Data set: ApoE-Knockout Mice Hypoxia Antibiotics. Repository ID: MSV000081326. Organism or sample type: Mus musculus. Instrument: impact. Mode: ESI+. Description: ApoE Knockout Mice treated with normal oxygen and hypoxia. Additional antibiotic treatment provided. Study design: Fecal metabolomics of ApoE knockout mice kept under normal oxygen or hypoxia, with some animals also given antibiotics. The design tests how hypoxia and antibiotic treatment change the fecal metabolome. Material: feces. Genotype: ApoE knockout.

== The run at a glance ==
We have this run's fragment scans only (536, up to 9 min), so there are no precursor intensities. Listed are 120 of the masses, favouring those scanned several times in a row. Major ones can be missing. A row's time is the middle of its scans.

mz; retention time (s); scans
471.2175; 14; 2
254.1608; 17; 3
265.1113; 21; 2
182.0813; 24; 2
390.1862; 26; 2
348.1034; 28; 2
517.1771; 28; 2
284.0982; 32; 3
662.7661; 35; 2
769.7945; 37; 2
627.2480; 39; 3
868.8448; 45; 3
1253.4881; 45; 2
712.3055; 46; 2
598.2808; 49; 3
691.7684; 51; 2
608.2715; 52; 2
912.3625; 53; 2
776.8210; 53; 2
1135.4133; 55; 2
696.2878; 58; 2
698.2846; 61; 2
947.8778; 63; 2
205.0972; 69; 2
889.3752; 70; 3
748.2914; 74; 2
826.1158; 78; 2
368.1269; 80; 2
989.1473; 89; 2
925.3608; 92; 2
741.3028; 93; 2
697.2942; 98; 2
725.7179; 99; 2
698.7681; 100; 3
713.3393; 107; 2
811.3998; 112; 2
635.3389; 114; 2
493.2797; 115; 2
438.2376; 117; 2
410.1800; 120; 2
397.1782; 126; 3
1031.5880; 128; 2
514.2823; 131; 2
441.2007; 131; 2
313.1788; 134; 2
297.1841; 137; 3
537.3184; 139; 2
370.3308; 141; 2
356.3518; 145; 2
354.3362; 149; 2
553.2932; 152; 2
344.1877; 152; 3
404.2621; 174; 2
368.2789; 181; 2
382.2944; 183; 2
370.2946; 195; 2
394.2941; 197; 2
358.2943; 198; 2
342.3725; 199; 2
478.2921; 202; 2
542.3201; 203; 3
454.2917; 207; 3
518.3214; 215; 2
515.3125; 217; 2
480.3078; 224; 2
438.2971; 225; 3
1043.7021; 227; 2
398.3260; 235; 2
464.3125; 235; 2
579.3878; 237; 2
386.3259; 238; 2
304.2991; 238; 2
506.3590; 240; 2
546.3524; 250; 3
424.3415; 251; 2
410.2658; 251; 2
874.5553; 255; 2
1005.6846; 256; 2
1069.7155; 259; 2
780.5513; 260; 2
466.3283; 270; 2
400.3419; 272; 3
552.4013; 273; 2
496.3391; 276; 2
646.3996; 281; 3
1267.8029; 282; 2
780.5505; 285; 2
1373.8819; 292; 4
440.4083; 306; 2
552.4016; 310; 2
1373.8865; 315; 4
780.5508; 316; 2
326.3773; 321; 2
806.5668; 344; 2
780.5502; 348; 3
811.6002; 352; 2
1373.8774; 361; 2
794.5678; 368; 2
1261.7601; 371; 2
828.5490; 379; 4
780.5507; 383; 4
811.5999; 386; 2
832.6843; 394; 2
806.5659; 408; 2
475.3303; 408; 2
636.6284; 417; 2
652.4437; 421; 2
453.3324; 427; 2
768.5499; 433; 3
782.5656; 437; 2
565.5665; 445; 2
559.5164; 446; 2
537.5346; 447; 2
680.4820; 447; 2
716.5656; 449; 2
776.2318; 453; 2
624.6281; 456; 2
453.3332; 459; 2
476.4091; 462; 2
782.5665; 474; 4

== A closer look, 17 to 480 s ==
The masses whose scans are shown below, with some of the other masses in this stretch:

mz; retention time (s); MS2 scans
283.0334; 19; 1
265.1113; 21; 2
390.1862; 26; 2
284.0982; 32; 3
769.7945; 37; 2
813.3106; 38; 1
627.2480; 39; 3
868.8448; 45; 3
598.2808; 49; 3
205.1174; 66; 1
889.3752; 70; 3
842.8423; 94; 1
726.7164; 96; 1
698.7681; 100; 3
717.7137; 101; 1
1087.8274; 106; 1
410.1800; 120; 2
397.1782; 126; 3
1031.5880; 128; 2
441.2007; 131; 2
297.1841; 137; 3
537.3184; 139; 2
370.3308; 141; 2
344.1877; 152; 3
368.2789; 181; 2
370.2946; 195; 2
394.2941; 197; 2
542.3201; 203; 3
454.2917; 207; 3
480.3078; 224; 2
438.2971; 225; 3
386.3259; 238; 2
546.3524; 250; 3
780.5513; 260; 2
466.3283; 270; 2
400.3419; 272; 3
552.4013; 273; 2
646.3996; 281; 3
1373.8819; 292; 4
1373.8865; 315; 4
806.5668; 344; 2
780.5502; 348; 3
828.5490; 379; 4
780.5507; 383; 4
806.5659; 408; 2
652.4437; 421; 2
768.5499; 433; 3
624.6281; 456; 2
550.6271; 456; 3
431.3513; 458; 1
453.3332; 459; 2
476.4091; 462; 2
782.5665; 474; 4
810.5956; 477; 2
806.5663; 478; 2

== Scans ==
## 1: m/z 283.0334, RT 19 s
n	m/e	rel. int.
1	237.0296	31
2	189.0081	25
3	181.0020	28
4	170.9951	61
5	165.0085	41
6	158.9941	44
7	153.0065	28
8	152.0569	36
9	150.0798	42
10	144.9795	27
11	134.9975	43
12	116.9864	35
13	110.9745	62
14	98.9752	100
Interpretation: No confident formula. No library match.

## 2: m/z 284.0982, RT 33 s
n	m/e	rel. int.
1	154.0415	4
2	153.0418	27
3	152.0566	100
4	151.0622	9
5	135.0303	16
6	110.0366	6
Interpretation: C10H14N5O5+; most likely C10H13N5O5 as [M+H]+. No structure assigned. (p = 0.96). Class: Purine nucleosides.
Ranked candidates for C10H13N5O5 [M+H]+:
- Guanosine, Nc1nc2c(ncn2C2OC(CO)C(O)C2O)c(=O)[nH]1: 0.42
- none of these: 0.58
Fragment ions:
- 135.0303 C5H3N4O+ (loss of C5H11NO4)
- 152.0566 C5H6N5O+ (loss of C5H8O4)
- 153.0418 C7H7NO3+•

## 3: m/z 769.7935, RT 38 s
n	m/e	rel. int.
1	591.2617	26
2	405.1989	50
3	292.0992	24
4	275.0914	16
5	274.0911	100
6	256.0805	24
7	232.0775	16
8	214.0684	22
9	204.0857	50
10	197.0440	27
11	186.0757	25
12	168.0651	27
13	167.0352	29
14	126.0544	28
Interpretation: No confident formula. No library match.

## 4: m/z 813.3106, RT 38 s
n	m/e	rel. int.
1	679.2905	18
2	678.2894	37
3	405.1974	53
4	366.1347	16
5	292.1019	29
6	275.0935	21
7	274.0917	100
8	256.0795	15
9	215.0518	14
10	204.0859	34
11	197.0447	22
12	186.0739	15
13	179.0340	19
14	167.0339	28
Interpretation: No confident formula. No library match.

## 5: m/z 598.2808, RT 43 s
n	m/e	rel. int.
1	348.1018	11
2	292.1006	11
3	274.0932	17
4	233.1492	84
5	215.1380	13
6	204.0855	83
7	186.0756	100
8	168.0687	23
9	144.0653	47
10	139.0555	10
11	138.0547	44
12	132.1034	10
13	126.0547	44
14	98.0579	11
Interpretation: C24H44N3O14+; most likely C24H43N3O14 as [M+H]+. No structure assigned. (p = 0.93). Class: Organooxygen compounds.
Fragment ions:
- 126.0547 C6H8NO2+
- 138.0547 C7H8NO2+
- 144.0653 C6H10NO3+
- 168.0687 C11H8N2+•
- 186.0756 C8H12NO4+
- 204.0855 C8H14NO5+
- 215.1380 C10H19N2O3+
- 233.1492 C10H21N2O4+
- 274.0932 C11H16NO7+
- 292.1006 C11H18NO8+
- 348.1018 C12H18N3O9+

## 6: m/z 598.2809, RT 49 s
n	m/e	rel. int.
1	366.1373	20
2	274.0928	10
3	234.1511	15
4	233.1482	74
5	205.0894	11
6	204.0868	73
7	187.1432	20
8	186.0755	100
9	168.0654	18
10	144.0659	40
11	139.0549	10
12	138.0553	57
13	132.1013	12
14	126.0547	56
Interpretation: C24H44N3O14+; most likely C24H43N3O14 as [M+H]+. No structure assigned. (p = 0.96). Class: Organooxygen compounds.
Ranked candidates for C24H43N3O14 [M+H]+:
- CCC(C)C(NC(=O)C(N)C(C)OC1OC(CO)C(O)C(OC2OC(CO)C(O)C(O)C2O)C1NC(C)=O)C(=O)O (in silico): 0.08
- CC(=O)NC1C(OC(C)C(N)C(=O)NC(CC(C)C)C(=O)O)OC(CO)C(O)C1OC1OC(CO)C(O)C(O)C1O (in silico): 0.04
- none of these: 0.88
Fragment ions:
- 126.0547 C6H8NO2+
- 132.1013 C6H14NO2+
- 138.0553 C7H8NO2+
- 139.0549 C11H7+
- 144.0659 C6H10NO3+
- 168.0654 C8H10NO3+
- 186.0755 C8H12NO4+
- 187.1432 C9H19N2O2+
- 204.0868 C8H14NO5+
- 233.1482 C10H21N2O4+
- 274.0928 C11H16NO7+
- 366.1373 C14H24NO10+

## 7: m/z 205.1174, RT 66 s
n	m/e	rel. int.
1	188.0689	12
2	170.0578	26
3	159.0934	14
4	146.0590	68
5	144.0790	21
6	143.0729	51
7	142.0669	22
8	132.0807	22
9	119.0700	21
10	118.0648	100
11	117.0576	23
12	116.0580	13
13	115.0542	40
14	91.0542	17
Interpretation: No confident formula. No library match.

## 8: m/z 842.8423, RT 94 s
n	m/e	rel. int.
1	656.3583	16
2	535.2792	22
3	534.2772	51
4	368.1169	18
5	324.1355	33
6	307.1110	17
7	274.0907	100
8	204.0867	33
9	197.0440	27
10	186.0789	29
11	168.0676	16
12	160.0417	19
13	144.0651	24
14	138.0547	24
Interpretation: Fragments with one fitting formula: 144.0651 C6H10NO3+. No confident formula. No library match.

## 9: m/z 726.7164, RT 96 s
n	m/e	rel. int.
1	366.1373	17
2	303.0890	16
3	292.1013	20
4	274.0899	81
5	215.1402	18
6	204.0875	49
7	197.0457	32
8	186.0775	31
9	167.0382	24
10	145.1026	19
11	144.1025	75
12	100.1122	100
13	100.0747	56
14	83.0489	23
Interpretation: Fragments with one fitting formula: 144.1025 C7H14NO2+, 100.1122 C6H14N+. No confident formula. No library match.

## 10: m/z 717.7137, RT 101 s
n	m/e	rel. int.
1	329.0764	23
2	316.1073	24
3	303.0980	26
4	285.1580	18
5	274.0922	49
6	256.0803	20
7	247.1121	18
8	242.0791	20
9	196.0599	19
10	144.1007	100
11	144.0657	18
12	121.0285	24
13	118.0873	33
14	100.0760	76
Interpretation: Fragments with one fitting formula: 144.0657 C6H10NO3+, 100.0760 C5H10NO+. No confident formula. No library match.

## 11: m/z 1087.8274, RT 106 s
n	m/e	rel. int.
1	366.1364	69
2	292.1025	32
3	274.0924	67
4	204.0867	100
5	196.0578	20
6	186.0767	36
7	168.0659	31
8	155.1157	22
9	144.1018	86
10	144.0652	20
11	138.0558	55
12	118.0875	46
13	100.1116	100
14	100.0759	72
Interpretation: Fragments with one fitting formula: 168.0659 C8H10NO3+, 144.0652 C6H10NO3+, 100.1116 C6H14N+, 100.0759 C5H10NO+. No confident formula. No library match.

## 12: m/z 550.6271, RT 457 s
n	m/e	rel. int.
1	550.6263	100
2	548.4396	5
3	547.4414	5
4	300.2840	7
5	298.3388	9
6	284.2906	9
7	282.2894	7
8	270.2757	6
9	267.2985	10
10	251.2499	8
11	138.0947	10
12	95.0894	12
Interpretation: Ion formula probably C38H80N+.

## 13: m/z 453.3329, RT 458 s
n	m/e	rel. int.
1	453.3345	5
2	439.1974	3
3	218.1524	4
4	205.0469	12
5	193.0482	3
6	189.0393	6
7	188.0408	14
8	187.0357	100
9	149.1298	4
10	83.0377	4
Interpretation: Ion formula probably C28H46NaO3+. Another ion of the same compound would help confirm this. (p = 0.80).
Fragment ions:
- 187.0357 C9H8NaO3+
- 453.3345 C28H46NaO3+ (precursor)

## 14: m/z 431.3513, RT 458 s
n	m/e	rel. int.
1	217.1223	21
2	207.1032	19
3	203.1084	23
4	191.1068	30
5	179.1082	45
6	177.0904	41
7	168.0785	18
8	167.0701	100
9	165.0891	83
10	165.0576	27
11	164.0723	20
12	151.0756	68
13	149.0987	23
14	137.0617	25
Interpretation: Ion formula probably C28H47O3+. This scan alone may not settle the call.

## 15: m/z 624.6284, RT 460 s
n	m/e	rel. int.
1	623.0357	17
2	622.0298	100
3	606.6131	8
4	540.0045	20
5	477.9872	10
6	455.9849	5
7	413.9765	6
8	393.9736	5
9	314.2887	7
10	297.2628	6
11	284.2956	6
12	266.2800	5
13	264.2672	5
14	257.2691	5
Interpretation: Ion formula probably C40H82NO3+. Some main peaks are unassigned, so the spectrum may be mixed.

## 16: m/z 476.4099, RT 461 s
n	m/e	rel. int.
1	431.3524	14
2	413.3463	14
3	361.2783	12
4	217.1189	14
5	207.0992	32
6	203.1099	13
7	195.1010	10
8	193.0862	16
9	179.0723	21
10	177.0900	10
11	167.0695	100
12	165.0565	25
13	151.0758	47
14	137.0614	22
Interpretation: Ion formula probably C30H54NO3+. (p = 0.59).
Ranked candidates for C30H50O3 [M+NH4]+:
- CC(=O)Oc1cc2c(c(C)c1C)OC(C)(CCCC(C)CCCC(C)CCCC(C)C)CC2: 0.15
- Cc1c(C)c(C(=O)O)c(C)c2c1OC(C)(CCCC(C)CCCC(C)CCCC(C)C)CC2: 0.04
- Cc1c(C)c2c(c(C)c1OC=O)CCC(C)(CCCC(C)CCCC(C)CCCC(C)C)O2: 0.04
- none of these: 0.77
Fragment ions:
- 151.0758 C9H11O2+
- 167.0695 C9H11O3+
- 177.0900 C11H13O2+
- 193.0862 C11H13O3+
- 195.1010 C11H15O3+
- 431.3524 C28H47O3+ (loss of C2H7N)

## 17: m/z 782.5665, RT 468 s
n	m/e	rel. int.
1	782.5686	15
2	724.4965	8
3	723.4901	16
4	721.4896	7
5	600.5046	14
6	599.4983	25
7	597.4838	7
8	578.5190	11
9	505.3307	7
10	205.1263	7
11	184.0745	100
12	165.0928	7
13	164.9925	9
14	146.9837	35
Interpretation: C44H81NO8P+; most likely C44H80NO8P as [M+H]+. No structure assigned. (p = 0.89). Class: Glycerophospholipids.
Fragment ions:
- 146.9837 C4H4O4P+
- 782.5686 C44H81NO8P+ (precursor)

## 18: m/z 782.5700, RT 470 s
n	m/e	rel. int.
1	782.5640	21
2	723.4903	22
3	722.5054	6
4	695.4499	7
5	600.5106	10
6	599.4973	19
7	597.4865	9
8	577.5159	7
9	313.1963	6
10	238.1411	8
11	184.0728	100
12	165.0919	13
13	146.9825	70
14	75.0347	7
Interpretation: Ion formula probably C44H81NO8P+. (p = 0.59). Class: Glycerophospholipids.
Fragment ions:
- 184.0728 C5H15NO4P+
- 313.1963 C24H25+
- 577.5159 C37H69O4+
- 782.5640 C44H81NO8P+ (precursor)

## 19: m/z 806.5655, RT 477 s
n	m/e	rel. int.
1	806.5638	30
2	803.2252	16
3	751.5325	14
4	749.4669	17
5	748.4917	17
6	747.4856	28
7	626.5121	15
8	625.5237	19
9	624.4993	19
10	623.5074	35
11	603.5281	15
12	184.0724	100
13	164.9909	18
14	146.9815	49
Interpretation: C46H81NO8P+; most likely C46H80NO8P as [M+H]+. No structure assigned. (p = 0.76). Class: Glycerophospholipids.
Fragment ions:
- 184.0724 C5H15NO4P+
- 748.4917 C42H71NO8P+ (loss of C4H10)
- 751.5325 C46H74NO5P+•
- 806.5638 C46H81NO8P+ (precursor)

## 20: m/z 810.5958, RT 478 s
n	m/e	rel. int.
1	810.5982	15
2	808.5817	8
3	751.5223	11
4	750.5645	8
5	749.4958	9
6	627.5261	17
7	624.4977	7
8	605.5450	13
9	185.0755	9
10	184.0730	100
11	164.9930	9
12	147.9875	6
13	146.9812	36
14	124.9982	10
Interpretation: Likely the lipid PC 38:4 (C46H84NO8P, [M+H]+). (p = 0.76).
Fragment ions:
- 184.0730 C5H15NO4P+
- 624.4977 C33H71NO7P+ (loss of C13H14O)
- 751.5223 C43H76O8P+ (loss of C3H9N)
- 810.5982 C46H85NO8P+ (precursor)

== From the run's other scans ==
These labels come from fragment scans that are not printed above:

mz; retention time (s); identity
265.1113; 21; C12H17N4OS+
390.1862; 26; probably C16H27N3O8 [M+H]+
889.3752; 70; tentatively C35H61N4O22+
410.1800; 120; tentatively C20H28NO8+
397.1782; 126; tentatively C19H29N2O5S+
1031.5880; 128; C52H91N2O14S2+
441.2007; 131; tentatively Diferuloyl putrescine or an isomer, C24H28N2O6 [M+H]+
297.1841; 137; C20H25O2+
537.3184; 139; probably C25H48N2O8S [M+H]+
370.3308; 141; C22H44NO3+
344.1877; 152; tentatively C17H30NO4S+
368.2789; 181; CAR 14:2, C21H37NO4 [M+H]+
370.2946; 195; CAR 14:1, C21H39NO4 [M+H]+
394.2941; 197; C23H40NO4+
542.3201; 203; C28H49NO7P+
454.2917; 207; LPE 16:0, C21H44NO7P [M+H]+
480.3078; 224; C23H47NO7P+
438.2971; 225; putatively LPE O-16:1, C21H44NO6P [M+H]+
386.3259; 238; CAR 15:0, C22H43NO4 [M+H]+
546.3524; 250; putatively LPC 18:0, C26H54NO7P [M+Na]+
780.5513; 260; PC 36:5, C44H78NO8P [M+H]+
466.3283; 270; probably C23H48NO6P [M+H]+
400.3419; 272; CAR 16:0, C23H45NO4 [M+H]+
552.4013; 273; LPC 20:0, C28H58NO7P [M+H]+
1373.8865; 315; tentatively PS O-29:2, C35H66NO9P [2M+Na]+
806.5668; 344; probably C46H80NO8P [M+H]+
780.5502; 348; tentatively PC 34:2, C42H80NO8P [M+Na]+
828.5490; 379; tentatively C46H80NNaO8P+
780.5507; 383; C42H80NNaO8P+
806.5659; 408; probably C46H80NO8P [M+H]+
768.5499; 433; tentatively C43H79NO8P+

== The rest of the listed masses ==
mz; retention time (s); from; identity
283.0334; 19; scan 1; no label
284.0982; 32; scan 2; probably C10H13N5O5 [M+H]+
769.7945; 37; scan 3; no label
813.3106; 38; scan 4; no label
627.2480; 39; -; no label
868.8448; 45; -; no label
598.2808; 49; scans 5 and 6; probably C24H43N3O14 [M+H]+
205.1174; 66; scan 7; no label
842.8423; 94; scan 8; no label
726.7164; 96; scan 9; no label
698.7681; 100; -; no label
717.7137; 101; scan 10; no label
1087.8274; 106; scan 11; no label
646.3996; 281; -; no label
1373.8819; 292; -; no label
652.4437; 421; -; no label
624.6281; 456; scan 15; tentatively C40H82NO3+ (the spectrum may be mixed)
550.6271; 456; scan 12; tentatively C38H80N+
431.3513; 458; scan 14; tentatively C28H47O3+
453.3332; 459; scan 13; tentatively C28H46NaO3+
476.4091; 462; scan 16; tentatively C30H54NO3+
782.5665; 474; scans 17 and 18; probably C44H80NO8P [M+H]+
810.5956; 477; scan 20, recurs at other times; likely PC 38:4, C46H84NO8P [M+H]+ (perhaps background, or a peak's tail)
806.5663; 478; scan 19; probably C46H80NO8P [M+H]+